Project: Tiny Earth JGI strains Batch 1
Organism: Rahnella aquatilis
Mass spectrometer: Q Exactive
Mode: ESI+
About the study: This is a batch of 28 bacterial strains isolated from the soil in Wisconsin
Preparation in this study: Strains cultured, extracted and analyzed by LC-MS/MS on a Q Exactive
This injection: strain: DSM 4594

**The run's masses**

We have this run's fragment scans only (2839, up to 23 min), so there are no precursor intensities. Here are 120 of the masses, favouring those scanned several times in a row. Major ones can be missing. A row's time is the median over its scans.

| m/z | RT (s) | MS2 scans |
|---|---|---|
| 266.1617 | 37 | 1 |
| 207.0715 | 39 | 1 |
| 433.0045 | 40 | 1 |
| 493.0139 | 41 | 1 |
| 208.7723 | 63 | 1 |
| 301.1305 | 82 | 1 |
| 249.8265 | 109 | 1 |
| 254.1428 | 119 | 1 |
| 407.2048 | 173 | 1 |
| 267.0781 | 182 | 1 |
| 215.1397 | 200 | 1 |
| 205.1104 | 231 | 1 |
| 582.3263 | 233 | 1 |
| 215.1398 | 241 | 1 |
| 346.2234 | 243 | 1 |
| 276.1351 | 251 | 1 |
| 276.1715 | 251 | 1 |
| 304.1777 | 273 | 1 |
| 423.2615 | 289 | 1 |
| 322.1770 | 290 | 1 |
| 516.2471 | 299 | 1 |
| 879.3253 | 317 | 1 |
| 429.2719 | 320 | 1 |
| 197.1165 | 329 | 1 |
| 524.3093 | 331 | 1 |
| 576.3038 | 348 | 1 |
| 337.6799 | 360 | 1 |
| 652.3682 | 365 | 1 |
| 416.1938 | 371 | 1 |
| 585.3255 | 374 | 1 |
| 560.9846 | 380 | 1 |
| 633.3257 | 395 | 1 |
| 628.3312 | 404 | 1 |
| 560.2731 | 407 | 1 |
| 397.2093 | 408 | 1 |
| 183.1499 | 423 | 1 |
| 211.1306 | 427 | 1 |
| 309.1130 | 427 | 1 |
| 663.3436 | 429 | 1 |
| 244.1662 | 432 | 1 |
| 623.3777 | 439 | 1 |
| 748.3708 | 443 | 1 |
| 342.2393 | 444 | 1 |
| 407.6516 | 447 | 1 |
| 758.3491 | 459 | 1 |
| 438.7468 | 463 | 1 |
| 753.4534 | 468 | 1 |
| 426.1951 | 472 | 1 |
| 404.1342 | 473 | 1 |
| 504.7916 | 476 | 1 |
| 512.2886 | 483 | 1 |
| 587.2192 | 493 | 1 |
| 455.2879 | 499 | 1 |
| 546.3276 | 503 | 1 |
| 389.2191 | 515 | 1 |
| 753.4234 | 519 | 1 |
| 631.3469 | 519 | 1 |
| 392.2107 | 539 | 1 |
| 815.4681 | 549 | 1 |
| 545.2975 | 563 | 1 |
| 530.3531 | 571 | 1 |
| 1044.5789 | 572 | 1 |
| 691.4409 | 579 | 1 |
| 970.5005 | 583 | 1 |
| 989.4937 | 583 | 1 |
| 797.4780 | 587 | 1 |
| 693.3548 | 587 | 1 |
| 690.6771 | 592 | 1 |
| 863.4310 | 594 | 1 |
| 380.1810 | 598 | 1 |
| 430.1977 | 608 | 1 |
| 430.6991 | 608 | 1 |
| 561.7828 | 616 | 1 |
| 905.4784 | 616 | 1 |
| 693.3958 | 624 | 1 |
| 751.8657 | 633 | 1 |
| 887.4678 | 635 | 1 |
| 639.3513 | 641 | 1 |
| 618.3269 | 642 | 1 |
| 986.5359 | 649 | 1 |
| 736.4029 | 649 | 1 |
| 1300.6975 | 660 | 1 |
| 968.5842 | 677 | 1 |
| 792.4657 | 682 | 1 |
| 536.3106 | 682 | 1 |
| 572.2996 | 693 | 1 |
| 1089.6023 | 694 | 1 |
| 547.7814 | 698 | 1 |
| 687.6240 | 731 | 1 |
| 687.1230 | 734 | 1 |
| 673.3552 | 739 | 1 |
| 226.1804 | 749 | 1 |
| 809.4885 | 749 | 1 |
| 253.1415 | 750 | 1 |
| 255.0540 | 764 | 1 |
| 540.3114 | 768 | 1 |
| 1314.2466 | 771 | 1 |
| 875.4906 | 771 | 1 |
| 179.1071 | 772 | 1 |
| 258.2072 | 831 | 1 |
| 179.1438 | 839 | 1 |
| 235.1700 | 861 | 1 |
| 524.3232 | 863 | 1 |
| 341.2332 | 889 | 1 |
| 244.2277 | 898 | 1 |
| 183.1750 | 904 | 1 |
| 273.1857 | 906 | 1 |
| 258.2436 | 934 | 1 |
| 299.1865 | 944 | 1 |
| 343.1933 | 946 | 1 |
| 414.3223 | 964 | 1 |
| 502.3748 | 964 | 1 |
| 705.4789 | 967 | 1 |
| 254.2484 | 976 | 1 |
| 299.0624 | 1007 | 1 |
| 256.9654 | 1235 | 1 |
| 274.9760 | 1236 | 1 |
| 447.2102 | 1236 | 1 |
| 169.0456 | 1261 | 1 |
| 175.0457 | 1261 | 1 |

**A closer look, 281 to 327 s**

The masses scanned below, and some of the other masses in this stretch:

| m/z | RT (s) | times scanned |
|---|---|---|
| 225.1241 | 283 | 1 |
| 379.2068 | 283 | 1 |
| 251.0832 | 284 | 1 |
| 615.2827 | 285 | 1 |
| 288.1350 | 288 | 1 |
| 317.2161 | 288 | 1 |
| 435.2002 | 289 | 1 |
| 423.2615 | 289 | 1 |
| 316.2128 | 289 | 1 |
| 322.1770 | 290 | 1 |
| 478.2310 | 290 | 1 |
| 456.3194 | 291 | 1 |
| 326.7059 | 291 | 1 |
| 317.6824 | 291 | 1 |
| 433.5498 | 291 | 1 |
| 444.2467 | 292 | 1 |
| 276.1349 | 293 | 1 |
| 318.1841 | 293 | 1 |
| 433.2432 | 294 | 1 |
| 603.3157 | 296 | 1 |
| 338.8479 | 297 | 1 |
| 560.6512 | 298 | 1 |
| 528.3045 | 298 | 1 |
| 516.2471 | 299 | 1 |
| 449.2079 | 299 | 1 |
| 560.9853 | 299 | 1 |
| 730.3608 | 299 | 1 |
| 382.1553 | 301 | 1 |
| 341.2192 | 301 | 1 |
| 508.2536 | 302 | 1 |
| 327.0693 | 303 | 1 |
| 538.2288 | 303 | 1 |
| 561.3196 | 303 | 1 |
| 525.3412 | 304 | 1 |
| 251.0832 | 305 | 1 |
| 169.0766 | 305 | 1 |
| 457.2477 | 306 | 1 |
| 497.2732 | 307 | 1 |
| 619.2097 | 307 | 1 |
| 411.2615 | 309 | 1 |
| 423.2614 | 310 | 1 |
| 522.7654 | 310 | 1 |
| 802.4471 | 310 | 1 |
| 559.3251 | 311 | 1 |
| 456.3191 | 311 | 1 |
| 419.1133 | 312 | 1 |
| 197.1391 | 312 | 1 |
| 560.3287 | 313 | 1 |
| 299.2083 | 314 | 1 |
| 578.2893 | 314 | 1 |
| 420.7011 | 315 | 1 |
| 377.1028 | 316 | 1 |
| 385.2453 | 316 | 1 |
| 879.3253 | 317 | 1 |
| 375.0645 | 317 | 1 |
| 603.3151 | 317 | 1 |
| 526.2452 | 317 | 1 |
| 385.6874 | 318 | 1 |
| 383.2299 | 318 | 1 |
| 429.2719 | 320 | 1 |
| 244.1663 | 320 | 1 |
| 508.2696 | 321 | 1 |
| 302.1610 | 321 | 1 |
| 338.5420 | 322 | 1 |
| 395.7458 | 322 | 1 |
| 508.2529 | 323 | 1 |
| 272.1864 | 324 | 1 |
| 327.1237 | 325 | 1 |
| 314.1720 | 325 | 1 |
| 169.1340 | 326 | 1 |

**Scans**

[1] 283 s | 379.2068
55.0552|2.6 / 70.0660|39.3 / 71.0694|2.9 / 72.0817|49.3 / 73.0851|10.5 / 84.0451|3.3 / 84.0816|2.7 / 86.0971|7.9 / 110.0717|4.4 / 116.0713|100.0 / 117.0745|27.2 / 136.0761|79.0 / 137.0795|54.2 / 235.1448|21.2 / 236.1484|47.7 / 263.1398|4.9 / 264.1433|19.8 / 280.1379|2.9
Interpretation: [M+H]+ of C19H27N3O5; a weak lead is Tyr-Val-Pro, CC(C)C(NC(=O)C(N)Cc1ccc(O)cc1)C(=O)N1CCCC1C(=O)O or something close to it. What was isolated is the M+1 isotope of that ion. (p = 0.52)

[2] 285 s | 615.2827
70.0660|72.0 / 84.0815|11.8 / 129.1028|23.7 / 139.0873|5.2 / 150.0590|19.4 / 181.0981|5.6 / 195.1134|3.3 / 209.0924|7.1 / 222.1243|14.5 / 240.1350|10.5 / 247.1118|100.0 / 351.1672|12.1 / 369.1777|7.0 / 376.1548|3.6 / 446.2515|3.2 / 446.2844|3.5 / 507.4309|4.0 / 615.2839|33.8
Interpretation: C26H43N6O9S+; most likely C26H42N6O9S as [M+H]+. No structure assigned. (p = 0.96). Class: Polypeptides.
Possible structures for C26H42N6O9S [M+H]+ (probability): 0.21 CSCCC(NC(=O)C1CCCN1C(=O)C(CCC(=O)O)NC(=O)C(CCCCN)NC(=O)C1CCC(=O)N1)C(=O)O (in silico) | 0.79 something else
Peak formulas, by exact mass: m/z 70.0660 C4H8N+ | m/z 84.0815 C5H10N+ | m/z 129.1028 C6H13N2O+ | m/z 139.0873 C7H11N2O+ | m/z 150.0590 C5H12NO2S+ | m/z 181.0981 C9H13N2O2+ | m/z 209.0924 C10H13N2O3+ | m/z 222.1243 C11H16N3O2+ | m/z 240.1350 C11H18N3O3+ | m/z 369.1777 C16H25N4O6+ | m/z 615.2839 C26H43N6O9S+ precursor

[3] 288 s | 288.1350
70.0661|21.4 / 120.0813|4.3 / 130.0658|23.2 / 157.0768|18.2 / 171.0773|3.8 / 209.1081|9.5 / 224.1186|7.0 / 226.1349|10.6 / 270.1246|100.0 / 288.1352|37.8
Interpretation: The ion is C15H18N3O3+. (p = 0.99). Class: Carboxylic acids and derivatives.
Peak formulas, by exact mass: m/z 70.0661 C4H8N+ | m/z 120.0813 C8H10N+ | m/z 130.0658 C9H8N+ | m/z 157.0768 C10H9N2+ | m/z 209.1081 C14H13N2+ | m/z 224.1186 C14H14N3+ | m/z 226.1349 C14H16N3+ | m/z 270.1246 C15H16N3O2+ | m/z 288.1352 C15H18N3O3+ precursor

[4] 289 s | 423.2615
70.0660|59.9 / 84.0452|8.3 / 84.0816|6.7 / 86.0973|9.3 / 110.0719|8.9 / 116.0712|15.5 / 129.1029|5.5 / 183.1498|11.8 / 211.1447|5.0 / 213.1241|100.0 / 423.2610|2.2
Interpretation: C21H35N4O5+; most likely C21H34N4O5 as [M+H]+. No structure assigned. (p = 0.95). Class: Polypeptides.
Possible structures for C21H34N4O5 [M+H]+ (probability): 0.07 CC(C)CC(NC(=O)C1CCCN1)C(=O)N1CCCC1C(=O)N1CCCC1C(=O)O (in silico) | 0.06 CCC(C)C(NC(=O)C1CCCN1)C(=O)N1CCCC1C(=O)N1CCCC1C(=O)O (in silico) | 0.87 something else
Peak formulas, by exact mass: m/z 70.0660 C4H8N+ | m/z 84.0452 C4H6NO+ | m/z 84.0816 C5H10N+ | m/z 86.0973 C5H12N+ | m/z 110.0719 C5H8N3+ | m/z 116.0712 C5H10NO2+ | m/z 129.1029 C6H13N2O+ | m/z 183.1498 C10H19N2O+ | m/z 211.1447 C11H19N2O2+ | m/z 213.1241 C10H17N2O3+ | m/z 423.2610 C21H35N4O5+ precursor

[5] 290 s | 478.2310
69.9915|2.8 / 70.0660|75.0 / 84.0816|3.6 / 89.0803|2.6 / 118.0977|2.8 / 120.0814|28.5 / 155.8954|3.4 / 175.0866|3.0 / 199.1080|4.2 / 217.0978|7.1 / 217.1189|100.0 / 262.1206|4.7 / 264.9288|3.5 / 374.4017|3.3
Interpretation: C22H32N5O7+; most likely C22H31N5O7 as [M+H]+. No structure assigned. (p = 0.99). Class: Polypeptides.
Possible structures for C22H31N5O7 [M+H]+ (probability): 0.20 CC(O)C(NC(=O)C1CCCN1C(=O)C(CC(N)=O)NC(=O)C(N)Cc1ccccc1)C(=O)O (in silico) | 0.80 something else
Peak formulas, by exact mass: m/z 70.0660 C4H8N+ | m/z 120.0814 C8H10N+ | m/z 199.1080 C9H15N2O3+ | m/z 217.0978 C12H13N2O2+ | m/z 217.1189 C9H17N2O4+

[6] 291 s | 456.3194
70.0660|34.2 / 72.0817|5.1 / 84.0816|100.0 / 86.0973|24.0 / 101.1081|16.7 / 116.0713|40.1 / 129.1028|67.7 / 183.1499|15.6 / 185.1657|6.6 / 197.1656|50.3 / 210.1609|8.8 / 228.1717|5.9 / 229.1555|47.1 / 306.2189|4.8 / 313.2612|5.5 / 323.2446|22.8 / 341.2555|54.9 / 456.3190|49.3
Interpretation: C22H42N5O5+; most likely C22H41N5O5 as [M+H]+. No structure assigned. (p = 0.98).
Possible structures for C22H41N5O5 [M+H]+ (probability): 0.07 CC(C)CC(NC(=O)C(NC(=O)C(N)CCCCN)C(C)C)C(=O)N1CCCC1C(=O)O (in silico) | 0.06 CCC(C)C(NC(=O)C(NC(=O)C(N)CCCCN)C(C)C)C(=O)N1CCCC1C(=O)O (in silico) | 0.87 something else
Peak formulas, by exact mass: m/z 70.0660 C4H8N+ | m/z 72.0817 C4H10N+ | m/z 84.0816 C5H10N+ | m/z 86.0973 C5H12N+ | m/z 101.1081 C5H13N2+ | m/z 116.0713 C5H10NO2+ | m/z 129.1028 C6H13N2O+ | m/z 183.1499 C10H19N2O+ | m/z 185.1657 C10H21N2O+ | m/z 197.1656 C11H21N2O+ | m/z 210.1609 C11H20N3O+ | m/z 228.1717 C11H22N3O2+ | m/z 229.1555 C11H21N2O3+ | m/z 306.2189 C17H28N3O2+ | m/z 313.2612 C16H33N4O2+ | m/z 323.2446 C17H31N4O2+ | m/z 341.2555 C17H33N4O3+ | m/z 456.3190 C22H42N5O5+ precursor

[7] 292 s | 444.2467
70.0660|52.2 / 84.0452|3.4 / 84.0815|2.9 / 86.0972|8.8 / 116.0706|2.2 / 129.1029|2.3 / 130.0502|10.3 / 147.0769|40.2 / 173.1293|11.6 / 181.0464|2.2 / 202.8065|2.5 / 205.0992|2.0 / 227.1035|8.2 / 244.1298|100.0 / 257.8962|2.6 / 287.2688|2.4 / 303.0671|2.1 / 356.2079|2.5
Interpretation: C19H34N5O7+; most likely C19H33N5O7 as [M+H]+. No structure assigned. (p = 0.96).
Peak formulas, by exact mass: m/z 70.0660 C4H8N+ | m/z 86.0972 C5H12N+ | m/z 130.0502 C5H8NO3+ | m/z 147.0769 C5H11N2O3+ | m/z 173.1293 C8H17N2O2+ | m/z 227.1035 C10H15N2O4+ | m/z 244.1298 C10H18N3O4+

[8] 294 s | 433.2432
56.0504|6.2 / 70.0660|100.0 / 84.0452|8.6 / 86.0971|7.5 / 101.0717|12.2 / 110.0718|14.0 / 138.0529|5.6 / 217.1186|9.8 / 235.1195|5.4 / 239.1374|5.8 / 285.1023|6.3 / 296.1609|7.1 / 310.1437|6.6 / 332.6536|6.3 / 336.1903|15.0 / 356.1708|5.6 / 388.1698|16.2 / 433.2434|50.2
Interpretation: [M+Na]+ of C20H34N4O5; a weak lead is CC(C)C(N)C(=O)NC(C(=O)N1CCCC1C(=O)N1CCCC1C(=O)O)C(C)C or something close to it. This scan alone may not settle the call. (p = 0.52).
Peak formulas, by exact mass: m/z 56.0504 C3H6N+ | m/z 70.0660 C4H8N+ | m/z 84.0452 C4H6NO+ | m/z 86.0971 C5H12N+ | m/z 101.0717 C4H9N2O+ | m/z 110.0718 C5H8N3+ | m/z 138.0529 C5H9NNaO2+ | m/z 217.1186 C9H17N2O4+ | m/z 235.1195 C11H15N4O2+ | m/z 239.1374 C10H20N2NaO3+ | m/z 296.1609 C14H22N3O4+ | m/z 336.1903 C15H27N3NaO4+ | m/z 433.2434 C20H34N4NaO5+ precursor

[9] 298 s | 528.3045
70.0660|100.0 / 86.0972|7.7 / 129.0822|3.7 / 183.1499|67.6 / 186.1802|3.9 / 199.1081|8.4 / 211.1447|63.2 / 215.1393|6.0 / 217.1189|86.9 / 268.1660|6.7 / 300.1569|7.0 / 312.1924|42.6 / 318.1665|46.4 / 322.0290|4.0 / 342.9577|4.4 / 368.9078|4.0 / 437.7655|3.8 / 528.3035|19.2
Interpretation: C24H42N5O8+; most likely C24H41N5O8 as [M+H]+. No structure assigned. (p = 0.96).
Peak formulas, by exact mass: m/z 70.0660 C4H8N+ | m/z 86.0972 C5H12N+ | m/z 183.1499 C10H19N2O+ | m/z 199.1081 C9H15N2O3+ | m/z 211.1447 C11H19N2O2+ | m/z 215.1393 C10H19N2O3+ | m/z 217.1189 C9H17N2O4+ | m/z 268.1660 C13H22N3O3+ | m/z 300.1569 C13H22N3O5+ | m/z 312.1924 C15H26N3O4+ | m/z 318.1665 C13H24N3O6+ | m/z 528.3035 C24H42N5O8+ precursor

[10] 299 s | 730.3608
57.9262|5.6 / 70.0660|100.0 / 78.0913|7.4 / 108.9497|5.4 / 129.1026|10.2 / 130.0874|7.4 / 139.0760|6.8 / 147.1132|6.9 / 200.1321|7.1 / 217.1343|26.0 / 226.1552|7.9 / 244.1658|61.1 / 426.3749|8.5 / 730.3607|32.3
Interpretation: C35H52N7O8S+; most likely C35H51N7O8S as [M+H]+. No structure assigned. (p = 0.92).
Peak formulas, by exact mass: m/z 70.0660 C4H8N+ | m/z 129.1026 C6H13N2O+ | m/z 130.0874 C6H12NO2+ | m/z 147.1132 C6H15N2O2+ | m/z 217.1343 C13H17N2O+ | m/z 226.1552 C11H20N3O2+ | m/z 244.1658 C11H22N3O3+ | m/z 426.3749 C29H48NO+ | m/z 730.3607 C35H52N7O8S+ precursor

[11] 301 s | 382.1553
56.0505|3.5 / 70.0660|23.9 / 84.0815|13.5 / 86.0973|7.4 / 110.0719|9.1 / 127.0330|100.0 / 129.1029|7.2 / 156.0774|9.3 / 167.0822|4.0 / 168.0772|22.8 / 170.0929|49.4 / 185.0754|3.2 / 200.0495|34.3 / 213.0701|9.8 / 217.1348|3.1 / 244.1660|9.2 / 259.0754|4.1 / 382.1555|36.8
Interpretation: Best ion formula, uncertain: C16H24N5O4S+. (p = 0.57).
Peak formulas, by exact mass: m/z 70.0660 C4H8N+ | m/z 84.0815 C5H10N+ | m/z 86.0973 C5H12N+ | m/z 110.0719 C5H8N3+ | m/z 127.0330 C5H7N2S+ | m/z 129.1029 C6H13N2O+ | m/z 156.0774 C6H10N3O2+ | m/z 168.0772 C7H10N3O2+ | m/z 170.0929 C7H12N3O2+ | m/z 213.0701 C9H13N2O2S+ | m/z 259.0754 C10H15N2O4S+ | m/z 382.1555 C16H24N5O4S+ precursor

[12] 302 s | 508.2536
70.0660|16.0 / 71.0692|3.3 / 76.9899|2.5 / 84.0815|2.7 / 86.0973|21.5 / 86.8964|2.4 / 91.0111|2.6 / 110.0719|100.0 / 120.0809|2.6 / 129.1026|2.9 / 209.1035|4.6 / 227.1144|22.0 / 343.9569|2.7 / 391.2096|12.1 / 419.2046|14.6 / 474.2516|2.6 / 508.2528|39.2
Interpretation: C22H34N7O7+; most likely C22H33N7O7 as [M+H]+. No structure assigned. (p = 0.94). Class: Polypeptides.
Possible structures for C22H33N7O7 [M+H]+ (probability): 0.21 CCC(C)C(NC(=O)CNC(=O)C1CCC(=O)N1)C(=O)NC(Cc1cnc[nH]1)C(=O)NC(C)C(=O)O (in silico) | 0.79 something else
Peak formulas, by exact mass: m/z 70.0660 C4H8N+ | m/z 86.0973 C5H12N+ | m/z 110.0719 C5H8N3+ | m/z 227.1144 C9H15N4O3+ | m/z 391.2096 C18H27N6O4+ | m/z 419.2046 C19H27N6O5+ | m/z 508.2528 C22H34N7O7+ precursor

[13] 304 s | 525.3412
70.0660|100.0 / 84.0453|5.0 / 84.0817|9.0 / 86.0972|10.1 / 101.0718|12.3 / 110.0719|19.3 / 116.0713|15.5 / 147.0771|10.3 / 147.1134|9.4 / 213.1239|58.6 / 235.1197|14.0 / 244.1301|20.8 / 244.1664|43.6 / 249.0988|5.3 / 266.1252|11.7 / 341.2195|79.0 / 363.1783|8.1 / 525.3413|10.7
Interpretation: C25H45N6O6+; most likely C25H44N6O6 as [M+H]+. No structure assigned. (p = 0.92). Class: Polypeptides.
Possible structures for C25H44N6O6 [M+H]+ (probability): 0.15 CCC(C)C(NC(=O)C(C)N)C(=O)N1CCCC1C(=O)N1CCCC1C(=O)NC(CCCCN)C(=O)O (in silico) | 0.09 CC(C)CC(NC(=O)C(C)N)C(=O)N1CCCC1C(=O)N1CCCC1C(=O)NC(CCCCN)C(=O)O (in silico) | 0.76 something else
Peak formulas, by exact mass: m/z 70.0660 C4H8N+ | m/z 84.0453 C4H6NO+ | m/z 84.0817 C5H10N+ | m/z 86.0972 C5H12N+ | m/z 101.0718 C4H9N2O+ | m/z 110.0719 C5H8N3+ | m/z 116.0713 C5H10NO2+ | m/z 147.0771 C5H11N2O3+ | m/z 147.1134 C6H15N2O2+ | m/z 213.1239 C10H17N2O3+ | m/z 235.1197 C11H15N4O2+ | m/z 244.1301 C10H18N3O4+ | m/z 244.1664 C11H22N3O3+ | m/z 249.0988 C11H13N4O3+ | m/z 266.1252 C11H16N5O3+ | m/z 341.2195 C16H29N4O4+ | m/z 525.3413 C25H45N6O6+ precursor

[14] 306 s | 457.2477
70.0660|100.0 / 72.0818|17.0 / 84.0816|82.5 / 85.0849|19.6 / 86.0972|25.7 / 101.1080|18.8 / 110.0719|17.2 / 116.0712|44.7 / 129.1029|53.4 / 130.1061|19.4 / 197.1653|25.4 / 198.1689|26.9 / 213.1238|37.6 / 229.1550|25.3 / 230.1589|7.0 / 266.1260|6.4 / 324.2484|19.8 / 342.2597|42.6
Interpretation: Low-mass fragments fit 129.1029 C6H13N2O+, 116.0712 C5H10NO2+, 110.0719 C5H8N3+, 101.1080 C5H13N2+, 86.0972 C5H12N+, 84.0816 C5H10N+. Commonly read as 110.0719 (histidine immonium), 86.0972 (leucine or isoleucine immonium), 84.0816 (lysine or pipecolate immonium), though other structures fit. No confident formula. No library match.

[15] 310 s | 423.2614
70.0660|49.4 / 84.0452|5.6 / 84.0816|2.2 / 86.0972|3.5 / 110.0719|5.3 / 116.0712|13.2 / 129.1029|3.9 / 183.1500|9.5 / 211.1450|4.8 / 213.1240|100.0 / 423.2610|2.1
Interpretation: C21H35N4O5+; most likely C21H34N4O5 as [M+H]+. No structure assigned. (p = 0.96). Class: Polypeptides.
Possible structures for C21H34N4O5 [M+H]+ (probability): 0.07 CC(C)CC(NC(=O)C1CCCN1)C(=O)N1CCCC1C(=O)N1CCCC1C(=O)O (in silico) | 0.06 CCC(C)C(NC(=O)C1CCCN1)C(=O)N1CCCC1C(=O)N1CCCC1C(=O)O (in silico) | 0.87 something else
Peak formulas, by exact mass: m/z 70.0660 C4H8N+ | m/z 84.0452 C4H6NO+ | m/z 110.0719 C5H8N3+ | m/z 116.0712 C5H10NO2+ | m/z 183.1500 C10H19N2O+ | m/z 211.1450 C11H19N2O2+ | m/z 213.1240 C10H17N2O3+ | m/z 423.2610 C21H35N4O5+ precursor

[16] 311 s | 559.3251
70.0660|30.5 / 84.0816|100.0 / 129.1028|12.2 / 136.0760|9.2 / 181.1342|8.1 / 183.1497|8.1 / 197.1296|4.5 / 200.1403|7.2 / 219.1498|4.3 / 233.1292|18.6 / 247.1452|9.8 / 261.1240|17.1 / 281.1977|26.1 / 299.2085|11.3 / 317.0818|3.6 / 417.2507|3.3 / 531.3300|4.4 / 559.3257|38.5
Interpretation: C28H43N6O6+; most likely C28H42N6O6 as [M+H]+. No structure assigned. (p = 0.96). Class: Carboxylic acids and derivatives.
Possible structures for C28H42N6O6 [M+H]+ (probability): 0.08 CC1NC(=O)C(CCCCN)NC(=O)C(Cc2ccc(O)cc2)NC(=O)C2CCCN2C(=O)C(C(C)C)NC1=O (in silico) | 0.03 CC1NC(=O)C(Cc2ccc(O)cc2)NC(=O)C2CCCN2C(=O)C(C(C)C)NC(=O)C(CCCCN)NC1=O (in silico) | 0.89 something else
Peak formulas, by exact mass: m/z 70.0660 C4H8N+ | m/z 84.0816 C5H10N+ | m/z 129.1028 C6H13N2O+ | m/z 136.0760 C8H10NO+ | m/z 181.1342 C10H17N2O+ | m/z 183.1497 C10H19N2O+ | m/z 197.1296 C10H17N2O2+ | m/z 200.1403 C9H18N3O2+ | m/z 219.1498 C13H19N2O+ | m/z 233.1292 C13H17N2O2+ | m/z 247.1452 C14H19N2O2+ | m/z 261.1240 C14H17N2O3+ | m/z 299.2085 C14H27N4O3+ | m/z 531.3300 C27H43N6O5+ | m/z 559.3257 C28H43N6O6+ precursor

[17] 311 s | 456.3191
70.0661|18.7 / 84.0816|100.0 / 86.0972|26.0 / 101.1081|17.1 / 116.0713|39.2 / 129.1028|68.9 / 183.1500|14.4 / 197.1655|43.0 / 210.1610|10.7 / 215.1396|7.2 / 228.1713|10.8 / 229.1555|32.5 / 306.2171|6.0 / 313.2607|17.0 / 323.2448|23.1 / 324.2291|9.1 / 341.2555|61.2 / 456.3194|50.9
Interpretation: C22H42N5O5+; most likely C22H41N5O5 as [M+H]+. No structure assigned. (p = 0.98).
Possible structures for C22H41N5O5 [M+H]+ (probability): 0.07 CC(C)CC(NC(=O)C(NC(=O)C(N)CCCCN)C(C)C)C(=O)N1CCCC1C(=O)O (in silico) | 0.06 CCC(C)C(NC(=O)C(NC(=O)C(N)CCCCN)C(C)C)C(=O)N1CCCC1C(=O)O (in silico) | 0.87 something else
Peak formulas, by exact mass: m/z 70.0661 C4H8N+ | m/z 84.0816 C5H10N+ | m/z 86.0972 C5H12N+ | m/z 101.1081 C5H13N2+ | m/z 116.0713 C5H10NO2+ | m/z 129.1028 C6H13N2O+ | m/z 183.1500 C10H19N2O+ | m/z 197.1655 C11H21N2O+ | m/z 210.1610 C11H20N3O+ | m/z 215.1396 C10H19N2O3+ | m/z 228.1713 C11H22N3O2+ | m/z 229.1555 C11H21N2O3+ | m/z 313.2607 C16H33N4O2+ | m/z 323.2448 C17H31N4O2+ | m/z 324.2291 C17H30N3O3+ | m/z 341.2555 C17H33N4O3+ | m/z 456.3194 C22H42N5O5+ precursor

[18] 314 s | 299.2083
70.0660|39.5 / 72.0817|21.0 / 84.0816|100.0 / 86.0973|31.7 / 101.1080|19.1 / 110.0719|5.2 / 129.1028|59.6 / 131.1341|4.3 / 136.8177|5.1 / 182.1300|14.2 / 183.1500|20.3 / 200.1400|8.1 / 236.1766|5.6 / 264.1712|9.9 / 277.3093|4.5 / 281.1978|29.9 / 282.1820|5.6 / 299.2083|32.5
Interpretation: The ion is C14H27N4O3+. (p = 0.98).
Possible structures for C14H28N4O4 [M+H-H2O]+ (probability): 0.10 Lys-Ala-Val, CC(NC(=O)C(N)CCCCN)C(=O)NC(C(=O)O)C(C)C | 0.90 something else
Peak formulas, by exact mass: m/z 70.0660 C4H8N+ | m/z 72.0817 C4H10N+ | m/z 84.0816 C5H10N+ | m/z 86.0973 C5H12N+ | m/z 101.1080 C5H13N2+ | m/z 110.0719 C5H8N3+ | m/z 129.1028 C6H13N2O+ | m/z 182.1300 C9H16N3O+ | m/z 183.1500 C10H19N2O+ | m/z 200.1400 C9H18N3O2+ | m/z 236.1766 C13H22N3O+ | m/z 264.1712 C14H22N3O2+ | m/z 281.1978 C14H25N4O2+ | m/z 282.1820 C14H24N3O3+ | m/z 299.2083 C14H27N4O3+ precursor

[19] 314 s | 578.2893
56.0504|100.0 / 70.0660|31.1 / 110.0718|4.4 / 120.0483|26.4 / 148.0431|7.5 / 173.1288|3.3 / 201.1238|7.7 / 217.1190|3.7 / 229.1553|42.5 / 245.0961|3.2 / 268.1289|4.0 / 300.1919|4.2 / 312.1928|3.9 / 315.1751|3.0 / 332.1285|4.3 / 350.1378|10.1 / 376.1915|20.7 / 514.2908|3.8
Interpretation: C24H44N5O9S+; most likely C24H43N5O9S as [M+H]+. No structure assigned. (p = 0.96). Class: Polypeptides.
Possible structures for C24H43N5O9S [M+H]+ (probability): 0.10 CC(C)CC(NC(=O)C1CCCN1C(=O)C(CCS(C)=O)NC(=O)C(NC(=O)C(N)C(C)O)C(C)O)C(=O)O (in silico) | 0.03 CCC(C)C(NC(=O)C1CCCN1C(=O)C(CCS(C)=O)NC(=O)C(NC(=O)C(N)C(C)O)C(C)O)C(=O)O (in silico) | 0.87 something else
Peak formulas, by exact mass: m/z 56.0504 C3H6N+ | m/z 70.0660 C4H8N+ | m/z 110.0718 C5H8N3+ | m/z 120.0483 C4H10NOS+ | m/z 148.0431 C5H10NO2S+ | m/z 201.1238 C9H17N2O3+ | m/z 229.1553 C11H21N2O3+ | m/z 332.1285 C13H22N3O5S+ | m/z 376.1915 C16H30N3O5S+

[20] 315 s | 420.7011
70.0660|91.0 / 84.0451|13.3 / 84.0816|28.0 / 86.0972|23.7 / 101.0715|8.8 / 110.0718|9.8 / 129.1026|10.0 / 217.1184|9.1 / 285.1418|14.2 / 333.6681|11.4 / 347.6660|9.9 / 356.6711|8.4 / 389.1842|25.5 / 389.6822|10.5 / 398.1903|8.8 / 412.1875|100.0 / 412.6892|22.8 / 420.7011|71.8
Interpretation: Low-mass fragments fit 129.1026 C6H13N2O+, 110.0718 C5H8N3+, 101.0715 C4H9N2O+, 86.0972 C5H12N+, 84.0451 C4H6NO+. Commonly read as 86.0972 (leucine or isoleucine immonium), though other structures fit. No confident formula. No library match.

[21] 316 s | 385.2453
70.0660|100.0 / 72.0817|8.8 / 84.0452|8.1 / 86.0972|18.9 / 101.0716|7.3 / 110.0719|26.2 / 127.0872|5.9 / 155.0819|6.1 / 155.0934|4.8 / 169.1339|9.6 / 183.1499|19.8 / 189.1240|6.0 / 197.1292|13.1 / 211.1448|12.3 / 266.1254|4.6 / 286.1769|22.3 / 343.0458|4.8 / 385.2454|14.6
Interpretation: C18H33N4O5+; most likely C18H32N4O5 as [M+H]+. No structure assigned. (p = 0.99). Class: Polypeptides.
Peak formulas, by exact mass: m/z 70.0660 C4H8N+ | m/z 72.0817 C4H10N+ | m/z 84.0452 C4H6NO+ | m/z 86.0972 C5H12N+ | m/z 101.0716 C4H9N2O+ | m/z 110.0719 C5H8N3+ | m/z 127.0872 C6H11N2O+ | m/z 155.0819 C7H11N2O2+ | m/z 155.0934 C6H11N4O+ | m/z 169.1339 C9H17N2O+ | m/z 183.1499 C10H19N2O+ | m/z 189.1240 C8H17N2O3+ | m/z 197.1292 C10H17N2O2+ | m/z 211.1448 C11H19N2O2+ | m/z 286.1769 C13H24N3O4+ | m/z 385.2454 C18H33N4O5+ precursor

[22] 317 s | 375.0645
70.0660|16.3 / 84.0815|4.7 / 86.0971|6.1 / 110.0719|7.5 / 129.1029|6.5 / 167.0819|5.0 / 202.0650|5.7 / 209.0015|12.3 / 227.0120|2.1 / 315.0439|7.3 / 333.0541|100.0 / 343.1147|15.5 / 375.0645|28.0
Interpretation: Neutral losses: C2H2O to 333.0541. Low-mass fragments fit 167.0819 C8H11N2O2+, 129.1029 C6H13N2O+, 110.0719 C5H8N3+, 86.0971 C5H12N+. No confident formula. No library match.

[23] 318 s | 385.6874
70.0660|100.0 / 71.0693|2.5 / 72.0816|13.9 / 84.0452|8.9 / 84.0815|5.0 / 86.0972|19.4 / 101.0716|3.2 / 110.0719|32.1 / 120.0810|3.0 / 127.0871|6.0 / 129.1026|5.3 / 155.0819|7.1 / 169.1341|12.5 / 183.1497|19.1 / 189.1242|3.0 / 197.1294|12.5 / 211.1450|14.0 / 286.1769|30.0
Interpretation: Low-mass fragments fit 169.1341 C9H17N2O+, 155.0819 C7H11N2O2+, 129.1026 C6H13N2O+, 127.0871 C6H11N2O+, 110.0719 C5H8N3+, 86.0972 C5H12N+, 84.0815 C5H10N+, 84.0452 C4H6NO+. Commonly read as 110.0719 (histidine immonium), 86.0972 (leucine or isoleucine immonium), though other structures fit. No confident formula. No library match.

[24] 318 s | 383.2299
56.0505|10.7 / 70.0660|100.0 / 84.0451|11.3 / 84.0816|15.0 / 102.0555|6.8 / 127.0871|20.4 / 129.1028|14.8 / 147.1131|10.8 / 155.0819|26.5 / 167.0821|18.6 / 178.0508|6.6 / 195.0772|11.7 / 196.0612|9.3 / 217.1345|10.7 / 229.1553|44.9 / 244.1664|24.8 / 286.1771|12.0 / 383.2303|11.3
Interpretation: C18H31N4O5+; most likely C18H30N4O5 as [M+H]+. No structure assigned. (p = 1.00).
Peak formulas, by exact mass: m/z 56.0505 C3H6N+ | m/z 70.0660 C4H8N+ | m/z 84.0451 C4H6NO+ | m/z 84.0816 C5H10N+ | m/z 102.0555 C4H8NO2+ | m/z 127.0871 C6H11N2O+ | m/z 129.1028 C6H13N2O+ | m/z 147.1131 C6H15N2O2+ | m/z 155.0819 C7H11N2O2+ | m/z 167.0821 C8H11N2O2+ | m/z 178.0508 C9H8NO3+ | m/z 195.0772 C9H11N2O3+ | m/z 196.0612 C9H10NO4+ | m/z 217.1345 C13H17N2O+ | m/z 229.1553 C11H21N2O3+ | m/z 244.1664 C11H22N3O3+ | m/z 286.1771 C13H24N3O4+ | m/z 383.2303 C18H31N4O5+ precursor

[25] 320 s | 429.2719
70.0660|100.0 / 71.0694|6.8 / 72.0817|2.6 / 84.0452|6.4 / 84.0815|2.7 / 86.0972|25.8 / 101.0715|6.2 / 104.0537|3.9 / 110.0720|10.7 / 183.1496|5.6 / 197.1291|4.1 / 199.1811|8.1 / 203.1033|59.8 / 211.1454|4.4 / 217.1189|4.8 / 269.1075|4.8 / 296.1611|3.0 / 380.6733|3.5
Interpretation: C20H37N4O6+; most likely C20H36N4O6 as [M+H]+. No structure assigned. (p = 0.97). Class: Polypeptides.
Peak formulas, by exact mass: m/z 70.0660 C4H8N+ | m/z 84.0452 C4H6NO+ | m/z 86.0972 C5H12N+ | m/z 101.0715 C4H9N2O+ | m/z 110.0720 C5H8N3+ | m/z 183.1496 C10H19N2O+ | m/z 197.1291 C10H17N2O2+ | m/z 199.1811 C11H23N2O+ | m/z 203.1033 C8H15N2O4+ | m/z 211.1454 C11H19N2O2+ | m/z 217.1189 C9H17N2O4+

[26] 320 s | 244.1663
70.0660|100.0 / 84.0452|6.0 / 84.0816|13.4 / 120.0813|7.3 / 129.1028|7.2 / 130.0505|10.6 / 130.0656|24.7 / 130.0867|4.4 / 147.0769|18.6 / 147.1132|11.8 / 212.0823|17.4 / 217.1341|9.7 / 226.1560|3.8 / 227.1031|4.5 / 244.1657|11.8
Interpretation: C11H22N3O3+; most likely C11H21N3O3 as [M+H]+. No structure assigned. (p = 0.91). Class: Carboxylic acids and derivatives.
Possible structures for C11H21N3O3 [M+H]+ (probability): 0.08 Lysylproline, NCCCCC(N)C(=O)N1CCCC1C(=O)O | 0.08 prolyllysine, NCCCCC(NC(=O)C1CCCN1)C(=O)O | 0.84 something else
Peak formulas, by exact mass: m/z 70.0660 C4H8N+ | m/z 84.0452 C4H6NO+ | m/z 84.0816 C5H10N+ | m/z 120.0813 C8H10N+ | m/z 129.1028 C6H13N2O+ | m/z 130.0505 C5H8NO3+ | m/z 130.0656 C9H8N+ | m/z 130.0867 C6H12NO2+ | m/z 147.0769 C5H11N2O3+ | m/z 147.1132 C6H15N2O2+ | m/z 244.1657 C11H22N3O3+ precursor

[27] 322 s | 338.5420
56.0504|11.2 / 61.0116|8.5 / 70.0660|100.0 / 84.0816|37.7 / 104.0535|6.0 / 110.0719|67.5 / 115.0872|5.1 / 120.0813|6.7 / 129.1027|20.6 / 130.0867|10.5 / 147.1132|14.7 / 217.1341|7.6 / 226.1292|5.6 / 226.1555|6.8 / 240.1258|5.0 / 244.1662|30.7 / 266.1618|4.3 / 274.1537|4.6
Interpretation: Low-mass fragments fit 130.0867 C6H12NO2+, 129.1027 C6H13N2O+, 120.0813 C8H10N+, 115.0872 C5H11N2O+, 110.0719 C5H8N3+, 84.0816 C5H10N+. Commonly read as 110.0719 (histidine immonium), 84.0816 (lysine or pipecolate immonium), though other structures fit. No confident formula. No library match.

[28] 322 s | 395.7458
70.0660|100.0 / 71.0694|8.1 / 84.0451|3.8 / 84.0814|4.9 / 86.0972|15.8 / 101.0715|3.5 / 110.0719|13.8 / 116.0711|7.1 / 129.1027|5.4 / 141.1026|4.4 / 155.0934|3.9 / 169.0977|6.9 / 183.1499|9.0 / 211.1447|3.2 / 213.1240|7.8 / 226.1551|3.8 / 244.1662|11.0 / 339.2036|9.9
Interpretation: Low-mass fragments fit 169.0977 C8H13N2O2+, 129.1027 C6H13N2O+, 116.0711 C5H10NO2+, 110.0719 C5H8N3+, 86.0972 C5H12N+. Commonly read as 86.0972 (leucine or isoleucine immonium), though other structures fit. No confident formula. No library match.

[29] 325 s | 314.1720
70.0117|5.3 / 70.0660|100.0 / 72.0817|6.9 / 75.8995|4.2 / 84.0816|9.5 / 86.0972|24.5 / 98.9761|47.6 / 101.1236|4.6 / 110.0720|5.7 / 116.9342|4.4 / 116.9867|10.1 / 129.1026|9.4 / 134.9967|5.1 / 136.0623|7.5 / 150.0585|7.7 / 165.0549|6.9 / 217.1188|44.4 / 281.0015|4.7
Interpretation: Best ion formula, uncertain: C14H24N3O5+. (p = 0.66).
Possible structures for C14H23N3O5 [M+H]+ (probability): 0.16 Pro-Pro-Thr, CC(O)C(NC(=O)C1CCCN1C(=O)C1CCCN1)C(=O)O | 0.84 something else
Peak formulas, by exact mass: m/z 70.0660 C4H8N+ | m/z 72.0817 C4H10N+ | m/z 84.0816 C5H10N+ | m/z 86.0972 C5H12N+ | m/z 110.0720 C5H8N3+ | m/z 129.1026 C6H13N2O+ | m/z 165.0549 C9H9O3+ | m/z 217.1188 C9H17N2O4+

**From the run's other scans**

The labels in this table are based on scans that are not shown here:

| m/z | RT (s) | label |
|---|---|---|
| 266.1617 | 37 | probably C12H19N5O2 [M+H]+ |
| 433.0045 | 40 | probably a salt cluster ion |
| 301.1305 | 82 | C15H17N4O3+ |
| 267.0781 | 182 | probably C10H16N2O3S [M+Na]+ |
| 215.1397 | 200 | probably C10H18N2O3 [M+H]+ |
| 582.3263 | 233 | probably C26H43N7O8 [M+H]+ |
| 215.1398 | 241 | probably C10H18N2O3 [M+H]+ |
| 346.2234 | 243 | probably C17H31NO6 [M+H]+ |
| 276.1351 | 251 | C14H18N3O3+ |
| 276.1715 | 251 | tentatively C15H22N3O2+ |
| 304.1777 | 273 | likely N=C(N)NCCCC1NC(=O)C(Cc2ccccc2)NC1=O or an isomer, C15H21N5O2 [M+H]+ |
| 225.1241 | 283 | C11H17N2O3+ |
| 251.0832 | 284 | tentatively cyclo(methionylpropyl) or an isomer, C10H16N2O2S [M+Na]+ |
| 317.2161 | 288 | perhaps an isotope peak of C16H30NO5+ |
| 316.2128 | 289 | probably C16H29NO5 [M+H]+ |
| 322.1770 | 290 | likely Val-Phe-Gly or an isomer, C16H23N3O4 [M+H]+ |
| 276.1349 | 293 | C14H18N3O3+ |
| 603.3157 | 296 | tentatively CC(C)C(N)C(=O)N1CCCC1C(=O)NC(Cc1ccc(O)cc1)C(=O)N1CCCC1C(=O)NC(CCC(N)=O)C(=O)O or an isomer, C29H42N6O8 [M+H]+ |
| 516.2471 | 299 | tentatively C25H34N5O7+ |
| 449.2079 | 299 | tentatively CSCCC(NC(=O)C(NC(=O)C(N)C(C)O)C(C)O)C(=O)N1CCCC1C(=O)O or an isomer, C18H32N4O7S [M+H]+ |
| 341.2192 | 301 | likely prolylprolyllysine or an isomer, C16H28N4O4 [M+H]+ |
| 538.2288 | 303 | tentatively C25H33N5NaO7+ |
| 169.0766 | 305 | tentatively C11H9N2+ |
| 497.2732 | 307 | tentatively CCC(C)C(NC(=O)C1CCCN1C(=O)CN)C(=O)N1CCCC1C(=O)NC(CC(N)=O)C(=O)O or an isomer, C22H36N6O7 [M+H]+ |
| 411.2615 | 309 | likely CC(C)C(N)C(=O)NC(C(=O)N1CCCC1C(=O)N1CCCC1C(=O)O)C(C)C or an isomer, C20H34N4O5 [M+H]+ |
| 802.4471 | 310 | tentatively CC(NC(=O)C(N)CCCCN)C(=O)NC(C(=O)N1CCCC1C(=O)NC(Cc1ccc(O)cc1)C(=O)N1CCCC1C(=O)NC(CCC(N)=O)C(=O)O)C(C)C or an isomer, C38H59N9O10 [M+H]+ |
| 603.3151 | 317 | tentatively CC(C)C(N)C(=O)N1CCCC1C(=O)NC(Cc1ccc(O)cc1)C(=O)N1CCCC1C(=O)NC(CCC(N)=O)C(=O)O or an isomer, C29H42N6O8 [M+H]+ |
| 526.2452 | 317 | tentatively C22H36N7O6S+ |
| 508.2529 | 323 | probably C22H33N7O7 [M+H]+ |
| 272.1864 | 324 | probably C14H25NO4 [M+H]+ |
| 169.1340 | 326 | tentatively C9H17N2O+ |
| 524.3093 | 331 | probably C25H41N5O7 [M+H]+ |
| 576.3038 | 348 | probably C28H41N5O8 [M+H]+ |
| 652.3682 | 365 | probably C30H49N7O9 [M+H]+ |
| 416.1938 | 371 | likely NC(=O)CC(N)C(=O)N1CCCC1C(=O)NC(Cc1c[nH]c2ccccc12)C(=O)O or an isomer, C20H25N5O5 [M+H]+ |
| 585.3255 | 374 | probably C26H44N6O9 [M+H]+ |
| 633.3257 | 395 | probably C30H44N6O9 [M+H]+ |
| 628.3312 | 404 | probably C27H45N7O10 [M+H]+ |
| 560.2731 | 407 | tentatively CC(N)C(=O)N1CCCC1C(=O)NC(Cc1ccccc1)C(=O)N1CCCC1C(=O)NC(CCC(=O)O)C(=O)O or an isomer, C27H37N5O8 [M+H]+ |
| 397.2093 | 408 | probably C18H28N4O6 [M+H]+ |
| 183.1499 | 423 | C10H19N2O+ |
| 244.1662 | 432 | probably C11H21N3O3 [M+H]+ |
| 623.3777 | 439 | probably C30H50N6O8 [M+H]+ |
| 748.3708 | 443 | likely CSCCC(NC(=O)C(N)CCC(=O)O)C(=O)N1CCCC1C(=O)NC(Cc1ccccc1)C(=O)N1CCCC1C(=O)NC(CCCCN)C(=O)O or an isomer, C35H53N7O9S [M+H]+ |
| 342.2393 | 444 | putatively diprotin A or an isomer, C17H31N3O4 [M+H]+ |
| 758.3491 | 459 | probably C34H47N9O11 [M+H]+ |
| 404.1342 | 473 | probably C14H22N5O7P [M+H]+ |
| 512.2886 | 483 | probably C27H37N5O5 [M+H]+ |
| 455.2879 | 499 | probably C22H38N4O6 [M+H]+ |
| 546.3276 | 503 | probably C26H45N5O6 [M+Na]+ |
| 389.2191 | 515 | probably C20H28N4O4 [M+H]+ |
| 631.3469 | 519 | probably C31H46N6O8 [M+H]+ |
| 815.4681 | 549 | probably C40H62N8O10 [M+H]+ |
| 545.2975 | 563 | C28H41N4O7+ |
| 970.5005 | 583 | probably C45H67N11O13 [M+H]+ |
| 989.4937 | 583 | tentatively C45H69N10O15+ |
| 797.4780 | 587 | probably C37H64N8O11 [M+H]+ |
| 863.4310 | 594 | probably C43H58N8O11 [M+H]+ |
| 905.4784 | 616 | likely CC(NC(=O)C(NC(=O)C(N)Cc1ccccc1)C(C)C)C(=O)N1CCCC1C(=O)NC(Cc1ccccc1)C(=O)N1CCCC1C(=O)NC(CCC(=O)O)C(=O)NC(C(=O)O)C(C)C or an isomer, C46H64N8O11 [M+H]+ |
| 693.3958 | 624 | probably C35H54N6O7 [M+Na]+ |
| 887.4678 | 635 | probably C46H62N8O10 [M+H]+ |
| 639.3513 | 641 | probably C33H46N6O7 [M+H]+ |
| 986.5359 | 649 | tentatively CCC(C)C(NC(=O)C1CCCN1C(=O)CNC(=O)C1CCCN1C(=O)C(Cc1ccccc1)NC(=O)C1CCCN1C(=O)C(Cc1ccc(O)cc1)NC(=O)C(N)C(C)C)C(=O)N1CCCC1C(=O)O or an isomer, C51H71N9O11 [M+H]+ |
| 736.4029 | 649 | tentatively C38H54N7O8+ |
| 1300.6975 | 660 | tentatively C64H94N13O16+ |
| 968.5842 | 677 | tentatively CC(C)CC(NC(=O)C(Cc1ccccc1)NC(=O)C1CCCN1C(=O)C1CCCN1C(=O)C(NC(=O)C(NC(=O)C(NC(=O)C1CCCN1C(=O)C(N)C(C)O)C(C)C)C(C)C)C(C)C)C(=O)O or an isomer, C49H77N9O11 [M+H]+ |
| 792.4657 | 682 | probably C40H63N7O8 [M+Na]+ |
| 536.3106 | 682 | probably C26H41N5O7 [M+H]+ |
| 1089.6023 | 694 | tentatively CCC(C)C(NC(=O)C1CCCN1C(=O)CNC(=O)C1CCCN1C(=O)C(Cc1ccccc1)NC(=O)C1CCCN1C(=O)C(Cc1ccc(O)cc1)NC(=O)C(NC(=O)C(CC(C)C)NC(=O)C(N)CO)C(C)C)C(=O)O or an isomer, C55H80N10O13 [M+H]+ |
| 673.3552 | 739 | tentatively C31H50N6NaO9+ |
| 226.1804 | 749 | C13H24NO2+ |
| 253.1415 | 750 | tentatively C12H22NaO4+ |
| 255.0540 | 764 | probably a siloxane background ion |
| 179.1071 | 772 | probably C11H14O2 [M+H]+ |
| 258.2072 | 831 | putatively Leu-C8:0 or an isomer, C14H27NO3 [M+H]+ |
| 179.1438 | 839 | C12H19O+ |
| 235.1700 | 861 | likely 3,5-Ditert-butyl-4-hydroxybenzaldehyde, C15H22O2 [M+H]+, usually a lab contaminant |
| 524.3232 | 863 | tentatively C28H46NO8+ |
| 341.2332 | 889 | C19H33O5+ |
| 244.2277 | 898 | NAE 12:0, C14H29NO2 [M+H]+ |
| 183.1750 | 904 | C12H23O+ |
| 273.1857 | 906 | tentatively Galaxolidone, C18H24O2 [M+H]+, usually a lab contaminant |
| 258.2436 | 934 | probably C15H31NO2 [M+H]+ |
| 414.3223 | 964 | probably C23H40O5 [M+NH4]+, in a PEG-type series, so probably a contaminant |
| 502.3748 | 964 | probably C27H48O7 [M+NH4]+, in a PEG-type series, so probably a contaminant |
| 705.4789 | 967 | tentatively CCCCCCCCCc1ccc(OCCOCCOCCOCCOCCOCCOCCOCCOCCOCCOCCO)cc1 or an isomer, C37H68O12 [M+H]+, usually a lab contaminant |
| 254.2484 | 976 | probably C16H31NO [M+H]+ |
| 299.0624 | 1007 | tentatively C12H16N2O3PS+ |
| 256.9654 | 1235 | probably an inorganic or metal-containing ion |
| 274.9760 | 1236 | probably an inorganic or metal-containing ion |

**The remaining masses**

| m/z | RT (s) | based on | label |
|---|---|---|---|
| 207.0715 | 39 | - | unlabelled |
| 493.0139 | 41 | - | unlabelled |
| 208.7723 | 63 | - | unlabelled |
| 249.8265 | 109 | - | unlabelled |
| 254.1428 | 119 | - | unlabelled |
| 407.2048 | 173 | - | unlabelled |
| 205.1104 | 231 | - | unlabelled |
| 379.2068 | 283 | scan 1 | perhaps an isotope peak of C19H28N3O5+ |
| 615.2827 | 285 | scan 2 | probably C26H42N6O9S [M+H]+ |
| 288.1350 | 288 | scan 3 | C15H18N3O3+ |
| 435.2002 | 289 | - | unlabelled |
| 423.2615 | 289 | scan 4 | probably C21H34N4O5 [M+H]+ |
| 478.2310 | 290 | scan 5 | probably C22H31N5O7 [M+H]+ |
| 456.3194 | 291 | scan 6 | probably C22H41N5O5 [M+H]+ |
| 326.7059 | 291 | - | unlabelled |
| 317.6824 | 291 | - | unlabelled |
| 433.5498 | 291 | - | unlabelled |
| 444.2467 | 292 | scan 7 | probably C19H33N5O7 [M+H]+ |
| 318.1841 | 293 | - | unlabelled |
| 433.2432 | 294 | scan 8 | tentatively CC(C)C(N)C(=O)NC(C(=O)N1CCCC1C(=O)N1CCCC1C(=O)O)C(C)C or an isomer, C20H34N4O5 [M+Na]+ |
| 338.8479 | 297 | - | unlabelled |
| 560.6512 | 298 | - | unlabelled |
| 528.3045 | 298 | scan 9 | probably C24H41N5O8 [M+H]+ |
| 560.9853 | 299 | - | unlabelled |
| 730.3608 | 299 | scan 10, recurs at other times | probably C35H51N7O8S [M+H]+ (perhaps background, or a peak's tail) |
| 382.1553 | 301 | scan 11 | tentatively C16H24N5O4S+ |
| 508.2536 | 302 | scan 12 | probably C22H33N7O7 [M+H]+ |
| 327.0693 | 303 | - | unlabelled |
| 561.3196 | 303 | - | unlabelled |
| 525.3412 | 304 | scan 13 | probably C25H44N6O6 [M+H]+ |
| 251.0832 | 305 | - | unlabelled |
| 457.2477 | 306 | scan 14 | unlabelled |
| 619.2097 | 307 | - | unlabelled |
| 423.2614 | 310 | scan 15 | probably C21H34N4O5 [M+H]+ |
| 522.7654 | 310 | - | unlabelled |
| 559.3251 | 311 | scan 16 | probably C28H42N6O6 [M+H]+ |
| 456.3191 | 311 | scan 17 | probably C22H41N5O5 [M+H]+ |
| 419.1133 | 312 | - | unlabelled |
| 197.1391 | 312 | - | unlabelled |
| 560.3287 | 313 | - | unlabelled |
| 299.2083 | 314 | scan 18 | C14H27N4O3+ |
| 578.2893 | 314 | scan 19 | probably C24H43N5O9S [M+H]+ |
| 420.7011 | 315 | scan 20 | unlabelled |
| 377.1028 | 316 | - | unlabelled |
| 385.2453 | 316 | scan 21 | probably C18H32N4O5 [M+H]+ |
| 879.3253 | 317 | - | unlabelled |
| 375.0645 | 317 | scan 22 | unlabelled |
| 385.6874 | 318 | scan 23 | unlabelled |
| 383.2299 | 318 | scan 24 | probably C18H30N4O5 [M+H]+ |
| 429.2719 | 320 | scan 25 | probably C20H36N4O6 [M+H]+ |
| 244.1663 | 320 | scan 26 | probably C11H21N3O3 [M+H]+ |
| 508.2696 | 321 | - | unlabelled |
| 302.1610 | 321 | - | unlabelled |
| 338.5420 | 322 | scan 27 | unlabelled |
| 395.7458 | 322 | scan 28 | unlabelled |
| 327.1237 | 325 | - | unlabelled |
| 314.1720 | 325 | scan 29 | tentatively C14H24N3O5+ |
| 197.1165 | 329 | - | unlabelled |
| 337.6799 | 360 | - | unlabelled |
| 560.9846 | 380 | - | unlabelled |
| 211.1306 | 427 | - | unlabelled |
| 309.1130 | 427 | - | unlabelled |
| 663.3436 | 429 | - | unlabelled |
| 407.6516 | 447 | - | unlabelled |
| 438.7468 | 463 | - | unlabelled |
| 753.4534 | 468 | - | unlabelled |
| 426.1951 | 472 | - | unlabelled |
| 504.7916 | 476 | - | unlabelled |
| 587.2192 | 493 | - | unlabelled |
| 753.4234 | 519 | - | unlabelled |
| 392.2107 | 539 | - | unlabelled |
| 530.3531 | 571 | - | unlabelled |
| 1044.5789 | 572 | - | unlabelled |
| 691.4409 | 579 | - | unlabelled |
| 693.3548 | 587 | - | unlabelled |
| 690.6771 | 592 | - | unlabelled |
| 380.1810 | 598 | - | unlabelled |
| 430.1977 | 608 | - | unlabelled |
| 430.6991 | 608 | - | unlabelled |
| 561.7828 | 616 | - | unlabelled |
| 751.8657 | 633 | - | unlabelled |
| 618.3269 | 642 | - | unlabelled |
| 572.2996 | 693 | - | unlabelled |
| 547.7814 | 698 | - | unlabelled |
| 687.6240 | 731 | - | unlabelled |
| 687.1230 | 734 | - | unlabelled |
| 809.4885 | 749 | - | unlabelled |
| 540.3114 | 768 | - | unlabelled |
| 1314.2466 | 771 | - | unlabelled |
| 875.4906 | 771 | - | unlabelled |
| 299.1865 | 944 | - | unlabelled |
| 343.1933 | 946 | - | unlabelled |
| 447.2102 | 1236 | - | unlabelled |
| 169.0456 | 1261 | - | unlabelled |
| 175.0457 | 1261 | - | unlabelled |